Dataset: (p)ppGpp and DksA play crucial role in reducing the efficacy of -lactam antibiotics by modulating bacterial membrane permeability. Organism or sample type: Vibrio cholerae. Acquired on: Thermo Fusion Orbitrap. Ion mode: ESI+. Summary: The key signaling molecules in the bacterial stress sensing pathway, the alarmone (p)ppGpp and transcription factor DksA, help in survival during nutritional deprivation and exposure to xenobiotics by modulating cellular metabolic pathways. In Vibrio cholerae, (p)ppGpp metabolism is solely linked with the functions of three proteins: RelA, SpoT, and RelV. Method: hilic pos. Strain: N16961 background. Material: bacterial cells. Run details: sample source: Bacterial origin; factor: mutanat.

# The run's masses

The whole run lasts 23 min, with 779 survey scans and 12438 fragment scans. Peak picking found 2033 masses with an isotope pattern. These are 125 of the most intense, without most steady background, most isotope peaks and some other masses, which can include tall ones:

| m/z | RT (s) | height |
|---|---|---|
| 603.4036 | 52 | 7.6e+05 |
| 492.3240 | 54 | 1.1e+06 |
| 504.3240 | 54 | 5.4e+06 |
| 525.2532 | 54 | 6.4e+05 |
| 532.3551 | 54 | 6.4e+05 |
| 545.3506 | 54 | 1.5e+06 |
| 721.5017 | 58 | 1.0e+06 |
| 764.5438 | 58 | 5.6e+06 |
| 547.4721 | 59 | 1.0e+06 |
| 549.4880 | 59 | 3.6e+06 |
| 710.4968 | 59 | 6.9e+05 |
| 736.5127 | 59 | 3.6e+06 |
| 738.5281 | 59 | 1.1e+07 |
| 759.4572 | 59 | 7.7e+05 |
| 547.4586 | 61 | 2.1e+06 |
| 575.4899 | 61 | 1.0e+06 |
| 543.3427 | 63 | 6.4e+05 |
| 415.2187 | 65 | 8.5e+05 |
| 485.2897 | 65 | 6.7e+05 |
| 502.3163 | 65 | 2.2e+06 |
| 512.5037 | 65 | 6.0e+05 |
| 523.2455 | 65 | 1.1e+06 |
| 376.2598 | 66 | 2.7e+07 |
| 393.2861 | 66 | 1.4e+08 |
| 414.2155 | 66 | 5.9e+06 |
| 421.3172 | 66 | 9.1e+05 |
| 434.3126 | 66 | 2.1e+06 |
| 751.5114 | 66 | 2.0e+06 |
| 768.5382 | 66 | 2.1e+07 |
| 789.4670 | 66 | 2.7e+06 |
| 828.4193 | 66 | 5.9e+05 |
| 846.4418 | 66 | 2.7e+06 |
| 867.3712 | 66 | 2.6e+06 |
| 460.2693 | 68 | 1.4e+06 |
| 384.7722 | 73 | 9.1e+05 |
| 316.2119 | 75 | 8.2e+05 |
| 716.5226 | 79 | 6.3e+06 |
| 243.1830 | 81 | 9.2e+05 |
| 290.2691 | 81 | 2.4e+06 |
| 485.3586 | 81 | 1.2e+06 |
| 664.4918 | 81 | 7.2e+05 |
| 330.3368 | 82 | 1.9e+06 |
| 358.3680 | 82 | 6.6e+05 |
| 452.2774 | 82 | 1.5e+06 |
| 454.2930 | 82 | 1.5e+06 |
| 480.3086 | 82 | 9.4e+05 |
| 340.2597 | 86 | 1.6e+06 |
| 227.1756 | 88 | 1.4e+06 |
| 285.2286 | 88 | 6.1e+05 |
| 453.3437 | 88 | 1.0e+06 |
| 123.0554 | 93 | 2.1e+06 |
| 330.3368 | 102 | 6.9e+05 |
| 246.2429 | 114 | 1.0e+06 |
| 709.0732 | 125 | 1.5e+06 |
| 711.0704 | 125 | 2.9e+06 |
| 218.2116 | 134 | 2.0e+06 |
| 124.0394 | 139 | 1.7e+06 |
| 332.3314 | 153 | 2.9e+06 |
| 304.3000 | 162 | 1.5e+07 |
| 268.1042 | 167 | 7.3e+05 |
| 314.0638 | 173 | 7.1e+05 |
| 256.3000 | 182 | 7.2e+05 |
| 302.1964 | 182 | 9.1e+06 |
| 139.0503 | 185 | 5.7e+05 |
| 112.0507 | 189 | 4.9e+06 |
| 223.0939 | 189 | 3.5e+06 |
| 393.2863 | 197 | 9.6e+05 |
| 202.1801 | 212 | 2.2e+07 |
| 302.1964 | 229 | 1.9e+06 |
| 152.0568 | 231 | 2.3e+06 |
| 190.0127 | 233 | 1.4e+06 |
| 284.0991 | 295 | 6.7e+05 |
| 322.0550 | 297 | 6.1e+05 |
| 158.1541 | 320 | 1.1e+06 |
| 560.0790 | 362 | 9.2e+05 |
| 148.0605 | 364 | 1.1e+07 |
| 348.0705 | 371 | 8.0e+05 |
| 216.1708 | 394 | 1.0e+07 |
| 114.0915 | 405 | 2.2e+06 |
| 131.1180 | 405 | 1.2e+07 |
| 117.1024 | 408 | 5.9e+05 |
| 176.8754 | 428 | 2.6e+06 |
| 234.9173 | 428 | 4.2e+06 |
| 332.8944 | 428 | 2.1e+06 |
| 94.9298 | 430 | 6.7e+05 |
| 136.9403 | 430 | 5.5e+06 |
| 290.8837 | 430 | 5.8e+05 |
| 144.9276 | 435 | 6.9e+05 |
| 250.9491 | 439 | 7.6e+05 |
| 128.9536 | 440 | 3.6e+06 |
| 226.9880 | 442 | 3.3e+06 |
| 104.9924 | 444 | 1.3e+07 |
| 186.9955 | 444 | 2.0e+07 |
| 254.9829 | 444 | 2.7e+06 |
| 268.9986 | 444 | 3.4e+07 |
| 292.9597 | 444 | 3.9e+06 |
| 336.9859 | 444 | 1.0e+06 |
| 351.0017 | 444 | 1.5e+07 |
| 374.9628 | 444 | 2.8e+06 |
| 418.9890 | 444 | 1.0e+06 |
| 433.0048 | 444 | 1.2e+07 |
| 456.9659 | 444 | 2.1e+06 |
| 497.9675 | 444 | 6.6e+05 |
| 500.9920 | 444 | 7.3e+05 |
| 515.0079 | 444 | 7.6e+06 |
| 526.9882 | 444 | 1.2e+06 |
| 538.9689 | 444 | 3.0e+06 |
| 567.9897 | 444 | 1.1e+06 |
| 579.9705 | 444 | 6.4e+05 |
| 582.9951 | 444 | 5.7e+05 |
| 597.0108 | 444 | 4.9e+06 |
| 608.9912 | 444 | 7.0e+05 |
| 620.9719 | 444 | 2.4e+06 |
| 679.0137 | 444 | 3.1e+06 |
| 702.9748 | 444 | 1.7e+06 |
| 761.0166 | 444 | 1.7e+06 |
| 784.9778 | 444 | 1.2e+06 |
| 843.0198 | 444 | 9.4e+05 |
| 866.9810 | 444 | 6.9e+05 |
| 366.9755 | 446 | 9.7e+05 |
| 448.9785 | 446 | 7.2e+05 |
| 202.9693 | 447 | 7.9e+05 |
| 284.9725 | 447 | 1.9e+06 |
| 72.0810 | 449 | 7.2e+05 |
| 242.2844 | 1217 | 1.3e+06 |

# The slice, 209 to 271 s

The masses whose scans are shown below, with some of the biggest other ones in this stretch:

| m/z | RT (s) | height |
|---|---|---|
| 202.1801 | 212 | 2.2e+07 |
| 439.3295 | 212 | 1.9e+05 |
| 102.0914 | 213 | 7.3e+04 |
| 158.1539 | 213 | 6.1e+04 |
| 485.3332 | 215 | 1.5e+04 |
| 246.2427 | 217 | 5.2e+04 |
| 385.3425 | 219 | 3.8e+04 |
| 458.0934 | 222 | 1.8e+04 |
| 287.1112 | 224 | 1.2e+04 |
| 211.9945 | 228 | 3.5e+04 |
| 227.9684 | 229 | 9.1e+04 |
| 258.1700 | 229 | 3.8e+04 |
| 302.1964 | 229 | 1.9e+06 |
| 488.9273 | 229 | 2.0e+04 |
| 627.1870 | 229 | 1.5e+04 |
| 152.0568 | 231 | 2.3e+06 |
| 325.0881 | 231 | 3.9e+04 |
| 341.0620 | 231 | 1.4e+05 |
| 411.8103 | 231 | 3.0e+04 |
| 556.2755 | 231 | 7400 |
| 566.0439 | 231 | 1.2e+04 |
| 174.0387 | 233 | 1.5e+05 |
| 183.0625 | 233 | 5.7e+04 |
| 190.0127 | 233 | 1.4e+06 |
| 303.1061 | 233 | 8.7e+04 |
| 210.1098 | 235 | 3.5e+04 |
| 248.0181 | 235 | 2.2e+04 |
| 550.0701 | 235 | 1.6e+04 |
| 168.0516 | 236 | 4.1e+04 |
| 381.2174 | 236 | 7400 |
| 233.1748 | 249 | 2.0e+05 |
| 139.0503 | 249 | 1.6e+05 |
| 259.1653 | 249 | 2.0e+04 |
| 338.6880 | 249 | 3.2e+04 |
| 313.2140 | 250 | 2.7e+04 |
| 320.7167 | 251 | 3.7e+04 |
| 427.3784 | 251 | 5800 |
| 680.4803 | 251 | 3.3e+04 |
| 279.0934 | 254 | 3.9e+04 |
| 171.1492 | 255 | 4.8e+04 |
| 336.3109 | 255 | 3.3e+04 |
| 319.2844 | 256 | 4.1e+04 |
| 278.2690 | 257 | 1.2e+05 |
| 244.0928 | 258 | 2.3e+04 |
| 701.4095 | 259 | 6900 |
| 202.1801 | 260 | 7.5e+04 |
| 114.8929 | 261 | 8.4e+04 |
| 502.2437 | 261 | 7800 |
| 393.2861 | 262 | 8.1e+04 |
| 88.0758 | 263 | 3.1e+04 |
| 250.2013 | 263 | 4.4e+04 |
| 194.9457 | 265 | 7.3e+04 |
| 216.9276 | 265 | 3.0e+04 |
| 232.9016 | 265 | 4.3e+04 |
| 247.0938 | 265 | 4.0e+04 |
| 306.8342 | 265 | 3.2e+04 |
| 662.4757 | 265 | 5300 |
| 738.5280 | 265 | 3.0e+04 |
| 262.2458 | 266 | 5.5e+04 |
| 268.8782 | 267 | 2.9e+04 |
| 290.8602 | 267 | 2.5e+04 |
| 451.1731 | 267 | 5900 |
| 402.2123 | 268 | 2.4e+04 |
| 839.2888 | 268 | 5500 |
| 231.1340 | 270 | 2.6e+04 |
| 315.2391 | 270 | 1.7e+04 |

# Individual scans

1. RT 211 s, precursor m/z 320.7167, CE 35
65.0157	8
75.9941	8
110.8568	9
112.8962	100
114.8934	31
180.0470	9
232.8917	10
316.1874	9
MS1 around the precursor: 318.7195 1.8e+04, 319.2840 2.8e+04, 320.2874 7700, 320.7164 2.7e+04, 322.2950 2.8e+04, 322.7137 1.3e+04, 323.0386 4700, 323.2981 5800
Likely inorganic or metal-containing ion.

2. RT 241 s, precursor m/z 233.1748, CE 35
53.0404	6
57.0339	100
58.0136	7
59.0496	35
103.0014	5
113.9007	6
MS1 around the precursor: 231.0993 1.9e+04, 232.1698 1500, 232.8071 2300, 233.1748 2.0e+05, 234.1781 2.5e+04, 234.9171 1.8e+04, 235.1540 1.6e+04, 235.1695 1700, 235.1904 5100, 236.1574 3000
Best ion formula, uncertain: C12H25O4+.
Structure candidates, most likely first:
- Tetrapropylene glycol, CC(O)COC(C)COC(C)COC(C)CO as [M+H-H2O]+, p=0.05
- 3-[3-(3-prop-2-enoxypropoxy)propoxy]propan-1-ol, C=CCOCCCOCCCOCCCO as [M+H]+, p=0.04
- CC=COC(C)COCC(C)OCC(C)O as [M+H]+ (in silico), p=0.03
- none of these, p=0.88
Peak formulas, by exact mass:
- 57.0339: C3H5O+ loss of C9H20O3
- 59.0496: C3H7O+ loss of C9H18O3

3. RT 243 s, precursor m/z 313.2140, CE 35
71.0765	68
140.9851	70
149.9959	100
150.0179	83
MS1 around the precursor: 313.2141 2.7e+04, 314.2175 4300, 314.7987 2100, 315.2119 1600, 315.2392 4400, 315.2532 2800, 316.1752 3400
Composition C16H34KO3+; not identified further. Another ion of the same compound would help confirm this. Much of the strong signal is not assigned to this ion.

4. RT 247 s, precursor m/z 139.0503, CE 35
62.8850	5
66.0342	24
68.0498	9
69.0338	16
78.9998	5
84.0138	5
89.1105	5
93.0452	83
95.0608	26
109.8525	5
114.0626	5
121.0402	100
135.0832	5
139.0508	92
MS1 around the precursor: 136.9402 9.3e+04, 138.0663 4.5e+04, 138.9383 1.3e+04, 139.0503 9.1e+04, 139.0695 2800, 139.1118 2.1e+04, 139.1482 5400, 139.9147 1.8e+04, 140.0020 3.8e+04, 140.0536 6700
Neutral formula C6H6N2O2 ([M+H]+); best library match Urocanic acid, SMILES O=C(O)C=Cc1c[nH]cn1.
Peak formulas, by exact mass:
- 66.0342: C4H4N+ loss of C2H3NO2
- 68.0498: C4H6N+ loss of C2HNO2
- 93.0452: C5H5N2+ loss of CH2O2
- 95.0608: C5H7N2+ loss of CO2
- 121.0402: C6H5N2O+ loss of H2O
- 139.0508: C6H7N2O2+ precursor

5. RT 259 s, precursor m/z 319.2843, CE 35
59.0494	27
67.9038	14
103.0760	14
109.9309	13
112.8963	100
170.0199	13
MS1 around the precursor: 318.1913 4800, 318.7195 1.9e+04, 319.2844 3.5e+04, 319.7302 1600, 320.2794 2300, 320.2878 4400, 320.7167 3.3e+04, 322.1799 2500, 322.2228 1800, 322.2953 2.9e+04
No annotation.

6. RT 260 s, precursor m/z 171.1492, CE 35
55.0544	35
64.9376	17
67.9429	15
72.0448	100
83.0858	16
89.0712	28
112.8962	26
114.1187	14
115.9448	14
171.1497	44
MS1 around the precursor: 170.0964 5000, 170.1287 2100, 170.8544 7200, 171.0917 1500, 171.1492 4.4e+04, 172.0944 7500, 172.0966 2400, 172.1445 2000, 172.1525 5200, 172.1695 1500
Tentatively 3-Cyclohexyl-1,1-dimethylurea, CN(C)C(=O)NC1CCCCC1 (C9H18N2O, [M+H]+).
Structure candidates for C9H18N2O [M+H]+, most likely first:
- 3-Cyclohexyl-1,1-dimethylurea, CN(C)C(=O)NC1CCCCC1, p=0.58
- N,N,4,4,6-pentamethyl-5,6-dihydro-1,3-oxazin-2-amine, CC1CC(C)(C)N=C(N(C)C)O1, p=0.05
- none of these, p=0.37
Peak formulas, by exact mass:
- 55.0544: C4H7+ loss of C5H12N2O
- 72.0448: C3H6NO+ loss of C6H13N
- 83.0858: C6H11+ loss of C3H8N2O
- 89.0712: C3H9N2O+ loss of C6H10
- 171.1497: C9H19N2O+ precursor

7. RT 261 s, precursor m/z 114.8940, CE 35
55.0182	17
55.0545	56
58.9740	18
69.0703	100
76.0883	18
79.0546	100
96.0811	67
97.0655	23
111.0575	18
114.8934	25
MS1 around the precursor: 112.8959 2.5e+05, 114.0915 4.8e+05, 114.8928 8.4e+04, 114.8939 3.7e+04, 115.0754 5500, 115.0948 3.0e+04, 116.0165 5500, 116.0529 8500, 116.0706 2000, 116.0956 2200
No confident match or formula.

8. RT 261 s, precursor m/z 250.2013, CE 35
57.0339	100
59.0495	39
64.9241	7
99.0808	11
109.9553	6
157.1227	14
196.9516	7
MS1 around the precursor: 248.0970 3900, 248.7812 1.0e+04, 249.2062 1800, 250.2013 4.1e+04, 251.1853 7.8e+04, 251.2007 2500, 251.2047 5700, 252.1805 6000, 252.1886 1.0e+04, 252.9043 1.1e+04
Best ion formula, uncertain: C12H28NO4+.
Structure candidates for C12H24O4 [M+NH4]+, most likely first:
- C=CCOCC(C)OCC(C)OCC(C)O, p=0.31
- 2-[2-(2-prop-2-enoxypropoxy)propoxy]propan-1-ol, C=CCOC(C)COC(C)COC(C)CO, p=0.05
- none of these, p=0.64
Peak formulas, by exact mass:
- 57.0339: C3H5O+
- 59.0495: C3H7O+ loss of C9H21NO3
- 99.0808: C6H11O+
- 157.1227: C9H17O2+

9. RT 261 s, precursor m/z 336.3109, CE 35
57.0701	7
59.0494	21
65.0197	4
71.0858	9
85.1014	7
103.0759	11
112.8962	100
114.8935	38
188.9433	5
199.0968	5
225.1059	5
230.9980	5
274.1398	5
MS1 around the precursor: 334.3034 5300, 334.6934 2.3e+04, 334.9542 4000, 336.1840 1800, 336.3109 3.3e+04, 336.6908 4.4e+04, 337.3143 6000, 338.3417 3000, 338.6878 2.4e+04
Best ion formula, uncertain: C18H42NO4+. Much of the strong signal is not assigned to this ion. The spectrum may be mixed.

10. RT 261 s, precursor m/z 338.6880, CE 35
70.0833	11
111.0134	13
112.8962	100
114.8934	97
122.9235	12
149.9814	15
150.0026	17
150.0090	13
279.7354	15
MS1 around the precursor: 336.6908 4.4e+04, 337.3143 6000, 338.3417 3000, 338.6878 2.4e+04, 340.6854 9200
Likely inorganic or metal-containing ion. This scan alone may not settle the call.

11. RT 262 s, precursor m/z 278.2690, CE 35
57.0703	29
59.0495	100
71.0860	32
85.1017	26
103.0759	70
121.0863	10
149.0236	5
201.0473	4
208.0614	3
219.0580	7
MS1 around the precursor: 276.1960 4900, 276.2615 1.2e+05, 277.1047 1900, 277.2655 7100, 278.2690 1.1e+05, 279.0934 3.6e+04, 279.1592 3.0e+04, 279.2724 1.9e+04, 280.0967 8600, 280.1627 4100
Tentatively 1-[2-(2-methoxyethoxy)ethoxy]decane, CCCCCCCCCCOCCOCCOC or a related isomer (C15H32O3, [M+NH4]+). Class: Organooxygen compounds.
Peak formulas, by exact mass:
- 57.0703: C4H9+
- 59.0495: C3H7O+
- 71.0860: C5H11+
- 85.1017: C6H13+
- 103.0759: C5H11O2+
- 121.0863: C5H13O3+ loss of C10H23N

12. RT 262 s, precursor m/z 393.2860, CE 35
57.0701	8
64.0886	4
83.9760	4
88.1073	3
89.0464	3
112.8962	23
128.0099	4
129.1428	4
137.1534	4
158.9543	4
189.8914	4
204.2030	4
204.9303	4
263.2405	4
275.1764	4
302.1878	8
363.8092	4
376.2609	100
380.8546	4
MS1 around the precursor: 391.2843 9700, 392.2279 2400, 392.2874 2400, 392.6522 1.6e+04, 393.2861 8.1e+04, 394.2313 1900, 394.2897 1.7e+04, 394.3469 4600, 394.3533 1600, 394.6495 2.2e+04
Tentatively CC(C)(C)C(=O)Nc1cc(NC(=O)C(C)(C)C)cc(NC(=O)C(C)(C)C)c1 (C21H33N3O3, [M+NH4]+). Class: Benzene and substituted derivatives. This scan alone may not settle the call.
Structure candidates for C21H33N3O3 [M+NH4]+, most likely first:
- CC(C)(C)C(=O)Nc1cc(NC(=O)C(C)(C)C)cc(NC(=O)C(C)(C)C)c1, p=0.61
- N-[3,5-bis(2-methylbutanoylamino)phenyl]-2-methylbutanamide, CCC(C)C(=O)Nc1cc(NC(=O)C(C)CC)cc(NC(=O)C(C)CC)c1, p=0.04
- none of these, p=0.35
Peak formulas, by exact mass:
- 57.0701: C4H9+
- 376.2609: C21H34N3O3+ loss of NH3

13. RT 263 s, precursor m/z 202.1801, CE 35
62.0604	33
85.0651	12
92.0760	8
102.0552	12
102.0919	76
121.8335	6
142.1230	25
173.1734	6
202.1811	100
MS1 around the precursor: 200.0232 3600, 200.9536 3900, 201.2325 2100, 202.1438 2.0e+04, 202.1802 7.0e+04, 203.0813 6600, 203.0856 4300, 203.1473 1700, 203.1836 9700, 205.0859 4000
Likely 4-Hydroxy-1-(2-hydroxyethyl)-2,2,6,6-tetramethylpiperidine, CC1(C)CC(O)CC(C)(C)N1CCO (C11H23NO2, [M+H]+).
Structure candidates for C11H23NO2 [M+H]+, most likely first:
- 4-Hydroxy-1-(2-hydroxyethyl)-2,2,6,6-tetramethylpiperidine, CC1(C)CC(O)CC(C)(C)N1CCO, p=0.75
- 1-(2-hydroxyethyl)-2,2,5,6-tetramethylpiperidin-4-ol, CC1C(O)CC(C)(C)N(CCO)C1C, p=0.04
- 1-(2-hydroxyethyl)-2,2,5,5-tetramethylpiperidin-4-ol, CC1(C)CN(CCO)C(C)(C)CC1O, p=0.04
- none of these, p=0.17
Peak formulas, by exact mass:
- 62.0604: C2H8NO+ loss of C9H16O
- 85.0651: C5H9O+ loss of C6H15NO
- 102.0552: C4H8NO2+ loss of C7H16
- 102.0919: C5H12NO+ loss of C6H12O
- 142.1230: C8H16NO+ loss of C3H8O
- 202.1811: C11H24NO2+ precursor

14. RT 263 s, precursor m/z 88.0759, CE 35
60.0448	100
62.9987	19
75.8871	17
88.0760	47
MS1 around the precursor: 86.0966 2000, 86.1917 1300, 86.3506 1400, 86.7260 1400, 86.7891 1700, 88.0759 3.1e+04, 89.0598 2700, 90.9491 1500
C4H10NO+; most likely C4H9NO as [M+H]+. No structure assigned.
Peak formulas, by exact mass:
- 60.0448: C2H6NO+ loss of C2H4
- 88.0760: C4H10NO+ precursor

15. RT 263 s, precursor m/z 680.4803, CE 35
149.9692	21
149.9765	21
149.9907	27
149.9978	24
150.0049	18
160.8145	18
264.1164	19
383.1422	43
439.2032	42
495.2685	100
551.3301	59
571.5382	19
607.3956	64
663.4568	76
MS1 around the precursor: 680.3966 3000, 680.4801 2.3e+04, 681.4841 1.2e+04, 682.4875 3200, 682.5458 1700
[M+NH4]+ of C42H63O4P; probably Tris(2,4-di-tert-butylphenyl)phosphate, CC(C)(C)c1ccc(OP(=O)(Oc2ccc(C(C)(C)C)cc2C(C)(C)C)Oc2ccc(C(C)(C)C)cc2C(C)(C)C)c(C(C)(C)C)c1 or a near isomer.
Structure candidates for C42H63O4P [M+NH4]+, most likely first:
- Tris(2,4-di-tert-butylphenyl)phosphate, CC(C)(C)c1ccc(OP(=O)(Oc2ccc(C(C)(C)C)cc2C(C)(C)C)Oc2ccc(C(C)(C)C)cc2C(C)(C)C)c(C(C)(C)C)c1, p=0.34
- tris(3,5-ditert-butylphenyl) phosphate, CC(C)(C)c1cc(OP(=O)(Oc2cc(C(C)(C)C)cc(C(C)(C)C)c2)Oc2cc(C(C)(C)C)cc(C(C)(C)C)c2)cc(C(C)(C)C)c1, p=0.04
- none of these, p=0.62
Peak formulas, by exact mass:
- 383.1422: C22H24O4P+
- 495.2685: C30H40O4P+ loss of C12H27N
- 551.3301: C34H48O4P+ loss of C8H19N
- 607.3956: C38H56O4P+ loss of C4H11N
- 663.4568: C42H64O4P+ loss of NH3

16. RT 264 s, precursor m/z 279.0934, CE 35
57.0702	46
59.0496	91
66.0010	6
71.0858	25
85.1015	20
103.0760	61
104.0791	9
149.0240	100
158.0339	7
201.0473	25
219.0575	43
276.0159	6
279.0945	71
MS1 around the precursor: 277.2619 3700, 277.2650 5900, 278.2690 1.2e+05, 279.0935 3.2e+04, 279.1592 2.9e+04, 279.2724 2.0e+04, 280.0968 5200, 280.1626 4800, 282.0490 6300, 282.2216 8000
Best ion formula, uncertain: C18H16OP+. The spectrum may be mixed.

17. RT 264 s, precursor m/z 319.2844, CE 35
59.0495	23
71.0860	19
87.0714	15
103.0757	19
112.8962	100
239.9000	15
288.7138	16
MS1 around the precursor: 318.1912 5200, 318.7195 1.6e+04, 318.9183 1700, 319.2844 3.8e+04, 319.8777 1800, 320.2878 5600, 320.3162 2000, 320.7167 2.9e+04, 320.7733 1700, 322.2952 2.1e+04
Unassigned.

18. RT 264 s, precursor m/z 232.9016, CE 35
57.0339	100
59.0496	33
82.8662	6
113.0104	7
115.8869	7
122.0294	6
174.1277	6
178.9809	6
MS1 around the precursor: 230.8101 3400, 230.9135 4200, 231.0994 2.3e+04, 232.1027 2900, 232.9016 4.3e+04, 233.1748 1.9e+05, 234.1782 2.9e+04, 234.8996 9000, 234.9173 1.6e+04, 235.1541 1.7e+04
Unknown. The spectrum may be mixed.

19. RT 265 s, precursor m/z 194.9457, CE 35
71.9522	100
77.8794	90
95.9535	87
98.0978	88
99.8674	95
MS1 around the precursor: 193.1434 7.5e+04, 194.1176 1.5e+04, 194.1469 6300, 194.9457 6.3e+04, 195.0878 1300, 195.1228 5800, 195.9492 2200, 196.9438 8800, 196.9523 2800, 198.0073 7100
Likely inorganic or metal-containing ion.

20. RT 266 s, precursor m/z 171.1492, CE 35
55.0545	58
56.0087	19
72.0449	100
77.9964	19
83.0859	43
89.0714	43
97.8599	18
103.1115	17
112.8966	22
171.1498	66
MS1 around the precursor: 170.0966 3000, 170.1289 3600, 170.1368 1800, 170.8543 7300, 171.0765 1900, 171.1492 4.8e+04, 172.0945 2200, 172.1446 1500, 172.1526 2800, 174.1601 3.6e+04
C9H19N2O+; most likely C9H18N2O as [M+H]+. No structure assigned.
Structure candidates for C9H18N2O [M+H]+, most likely first:
- 3-Cyclohexyl-1,1-dimethylurea, CN(C)C(=O)NC1CCCCC1, p=0.25
- none of these, p=0.75
Peak formulas, by exact mass:
- 55.0545: C4H7+ loss of C5H12N2O
- 72.0449: C3H6NO+ loss of C6H13N
- 83.0859: C6H11+ loss of C3H8N2O
- 89.0714: C3H9N2O+ loss of C6H10
- 103.1115: C6H15O+ loss of C3H4N2
- 171.1498: C9H19N2O+ precursor

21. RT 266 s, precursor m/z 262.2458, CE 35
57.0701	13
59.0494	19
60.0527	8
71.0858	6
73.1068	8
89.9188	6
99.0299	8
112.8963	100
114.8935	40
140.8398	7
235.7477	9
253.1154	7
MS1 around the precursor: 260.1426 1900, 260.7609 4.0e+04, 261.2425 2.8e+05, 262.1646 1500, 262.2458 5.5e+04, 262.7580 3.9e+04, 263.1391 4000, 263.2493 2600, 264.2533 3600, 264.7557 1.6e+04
Composition C15H33O3+; not identified further. What was isolated is the M+1 isotope of that ion.

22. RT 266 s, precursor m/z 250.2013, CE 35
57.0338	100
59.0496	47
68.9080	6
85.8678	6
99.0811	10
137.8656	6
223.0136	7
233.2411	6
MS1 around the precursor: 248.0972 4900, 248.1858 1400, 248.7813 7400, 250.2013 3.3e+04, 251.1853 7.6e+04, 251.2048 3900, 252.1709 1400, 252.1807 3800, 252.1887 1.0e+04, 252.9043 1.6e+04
Best ion formula, uncertain: C12H28NO4+.
Structure candidates for C12H24O4 [M+NH4]+, most likely first:
- C=CCOCC(C)OCC(C)OCC(C)O, p=0.31
- 2-[2-(2-prop-2-enoxypropoxy)propoxy]propan-1-ol, C=CCOC(C)COC(C)COC(C)CO, p=0.05
- none of these, p=0.64
Peak formulas, by exact mass:
- 57.0338: C3H5O+
- 59.0496: C3H7O+ loss of C9H21NO3
- 99.0811: C6H11O+

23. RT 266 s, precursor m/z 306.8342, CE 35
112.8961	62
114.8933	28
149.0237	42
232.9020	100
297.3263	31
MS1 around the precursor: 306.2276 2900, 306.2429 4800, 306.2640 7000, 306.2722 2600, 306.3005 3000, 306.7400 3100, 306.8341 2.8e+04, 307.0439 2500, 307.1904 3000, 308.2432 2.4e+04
Likely inorganic or metal-containing ion. The spectrum may be mixed.

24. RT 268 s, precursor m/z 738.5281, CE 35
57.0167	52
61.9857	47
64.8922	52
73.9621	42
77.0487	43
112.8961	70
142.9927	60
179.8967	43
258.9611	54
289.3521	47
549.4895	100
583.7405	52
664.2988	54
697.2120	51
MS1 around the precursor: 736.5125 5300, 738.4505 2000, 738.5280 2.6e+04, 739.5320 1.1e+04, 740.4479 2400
Best ion formula, uncertain: C38H77NO10P+. Much of the strong signal is not assigned to this ion.

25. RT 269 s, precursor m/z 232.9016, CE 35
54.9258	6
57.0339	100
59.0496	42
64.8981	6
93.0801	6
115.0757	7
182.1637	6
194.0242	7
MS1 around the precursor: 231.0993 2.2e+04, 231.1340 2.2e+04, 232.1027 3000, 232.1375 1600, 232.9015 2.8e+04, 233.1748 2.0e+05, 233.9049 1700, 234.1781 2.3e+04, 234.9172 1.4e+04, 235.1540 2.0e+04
Not annotated. The spectrum may be mixed.

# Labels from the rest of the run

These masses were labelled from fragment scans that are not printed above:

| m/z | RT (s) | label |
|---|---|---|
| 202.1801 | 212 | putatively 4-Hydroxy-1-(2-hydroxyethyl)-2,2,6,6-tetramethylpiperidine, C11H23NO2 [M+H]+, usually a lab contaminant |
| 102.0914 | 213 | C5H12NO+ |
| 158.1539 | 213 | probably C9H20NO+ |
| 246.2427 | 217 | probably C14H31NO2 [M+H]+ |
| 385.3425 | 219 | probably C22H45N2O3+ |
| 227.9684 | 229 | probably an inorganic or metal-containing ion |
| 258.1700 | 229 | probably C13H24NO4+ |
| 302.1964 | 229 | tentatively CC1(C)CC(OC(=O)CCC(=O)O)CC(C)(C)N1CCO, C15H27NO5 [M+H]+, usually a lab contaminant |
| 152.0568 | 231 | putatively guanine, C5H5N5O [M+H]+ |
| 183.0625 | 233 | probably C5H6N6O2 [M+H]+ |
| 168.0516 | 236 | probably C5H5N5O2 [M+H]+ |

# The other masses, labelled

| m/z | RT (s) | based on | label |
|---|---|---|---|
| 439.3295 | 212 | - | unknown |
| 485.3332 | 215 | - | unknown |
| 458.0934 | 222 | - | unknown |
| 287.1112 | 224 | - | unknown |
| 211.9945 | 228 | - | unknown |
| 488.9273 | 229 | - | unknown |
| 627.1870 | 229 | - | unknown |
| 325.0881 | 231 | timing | probably [2M+Na]+ of the molecule that gives 152.0568 (putatively guanine) |
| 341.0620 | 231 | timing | probably [2M+K]+ of the molecule that gives 152.0568 (putatively guanine) |
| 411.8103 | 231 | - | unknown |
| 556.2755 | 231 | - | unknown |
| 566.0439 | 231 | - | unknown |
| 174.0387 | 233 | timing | probably [M+Na]+ of the molecule that gives 152.0568 (putatively guanine) |
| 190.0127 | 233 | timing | probably [M+K]+ of the molecule that gives 152.0568 (putatively guanine) |
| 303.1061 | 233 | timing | probably [2M+H]+ of the molecule that gives 152.0568 (putatively guanine) |
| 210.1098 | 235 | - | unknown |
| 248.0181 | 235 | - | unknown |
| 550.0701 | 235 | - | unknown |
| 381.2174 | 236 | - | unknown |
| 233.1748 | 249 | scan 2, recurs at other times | tentatively C12H25O4+ (perhaps background, or a peak's tail) |
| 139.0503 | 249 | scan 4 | putatively Urocanic acid, C6H6N2O2 [M+H]+ |
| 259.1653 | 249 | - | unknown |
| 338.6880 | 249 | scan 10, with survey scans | probably an isotope peak of 336.6907 |
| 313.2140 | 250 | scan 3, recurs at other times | probably C16H34KO3+ (the spectrum may be mixed) (perhaps background, or a peak's tail) |
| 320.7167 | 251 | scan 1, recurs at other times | probably an inorganic or metal-containing ion (perhaps background, or a peak's tail) |
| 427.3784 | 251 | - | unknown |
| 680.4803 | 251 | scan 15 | likely Tris(2,4-di-tert-butylphenyl)phosphate or an isomer, C42H63O4P [M+NH4]+, usually a lab contaminant |
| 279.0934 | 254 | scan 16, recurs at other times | tentatively C18H16OP+ (the spectrum may be mixed) (perhaps background, or a peak's tail) |
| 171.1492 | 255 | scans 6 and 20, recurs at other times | tentatively 3-Cyclohexyl-1,1-dimethylurea, C9H18N2O [M+H]+ (perhaps background, or a peak's tail) |
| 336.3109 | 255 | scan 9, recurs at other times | tentatively C18H42NO4+ (the spectrum may be mixed) (perhaps background, or a peak's tail) |
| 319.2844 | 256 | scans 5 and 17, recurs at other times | unknown (perhaps background, or a peak's tail) |
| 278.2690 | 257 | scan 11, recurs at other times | tentatively 1-[2-(2-methoxyethoxy)ethoxy]decane or an isomer, C15H32O3 [M+NH4]+, usually a lab contaminant (perhaps background, or a peak's tail) |
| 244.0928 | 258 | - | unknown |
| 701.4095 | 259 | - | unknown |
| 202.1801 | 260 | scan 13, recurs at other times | likely 4-Hydroxy-1-(2-hydroxyethyl)-2,2,6,6-tetramethylpiperidine, C11H23NO2 [M+H]+, usually a lab contaminant (perhaps background, or a peak's tail) |
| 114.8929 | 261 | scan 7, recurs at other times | unknown (perhaps background, or a peak's tail) |
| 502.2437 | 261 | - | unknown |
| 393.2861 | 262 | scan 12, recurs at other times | tentatively CC(C)(C)C(=O)Nc1cc(NC(=O)C(C)(C)C)cc(NC(=O)C(C)(C)C)c1, C21H33N3O3 [M+NH4]+, usually a lab contaminant (perhaps background, or a peak's tail) |
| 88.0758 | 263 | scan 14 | probably C4H9NO [M+H]+ |
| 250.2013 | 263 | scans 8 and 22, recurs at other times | tentatively C12H28NO4+ (perhaps background, or a peak's tail) |
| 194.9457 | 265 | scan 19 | probably an inorganic or metal-containing ion |
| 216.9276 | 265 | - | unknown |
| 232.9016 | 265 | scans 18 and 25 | unknown |
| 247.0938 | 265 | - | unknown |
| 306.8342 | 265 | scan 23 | probably an inorganic or metal-containing ion |
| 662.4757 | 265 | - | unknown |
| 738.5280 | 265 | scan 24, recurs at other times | tentatively C38H77NO10P+ (the spectrum may be mixed) (perhaps background, or a peak's tail) |
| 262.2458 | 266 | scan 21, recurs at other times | perhaps an isotope peak of C15H33O3+ (perhaps background, or a peak's tail) |
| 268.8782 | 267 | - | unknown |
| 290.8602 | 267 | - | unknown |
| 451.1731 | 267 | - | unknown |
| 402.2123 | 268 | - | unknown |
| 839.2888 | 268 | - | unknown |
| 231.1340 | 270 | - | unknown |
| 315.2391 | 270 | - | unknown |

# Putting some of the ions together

- At 231 s, 6 masses probably come from one molecule, putatively guanine (C5H5N5O): 152.0568 [M+H]+, 174.0387 [M+Na]+, 190.0127 [M+K]+, 303.1061 [2M+H]+, 325.0881 [2M+Na]+ and 341.0620 [2M+K]+.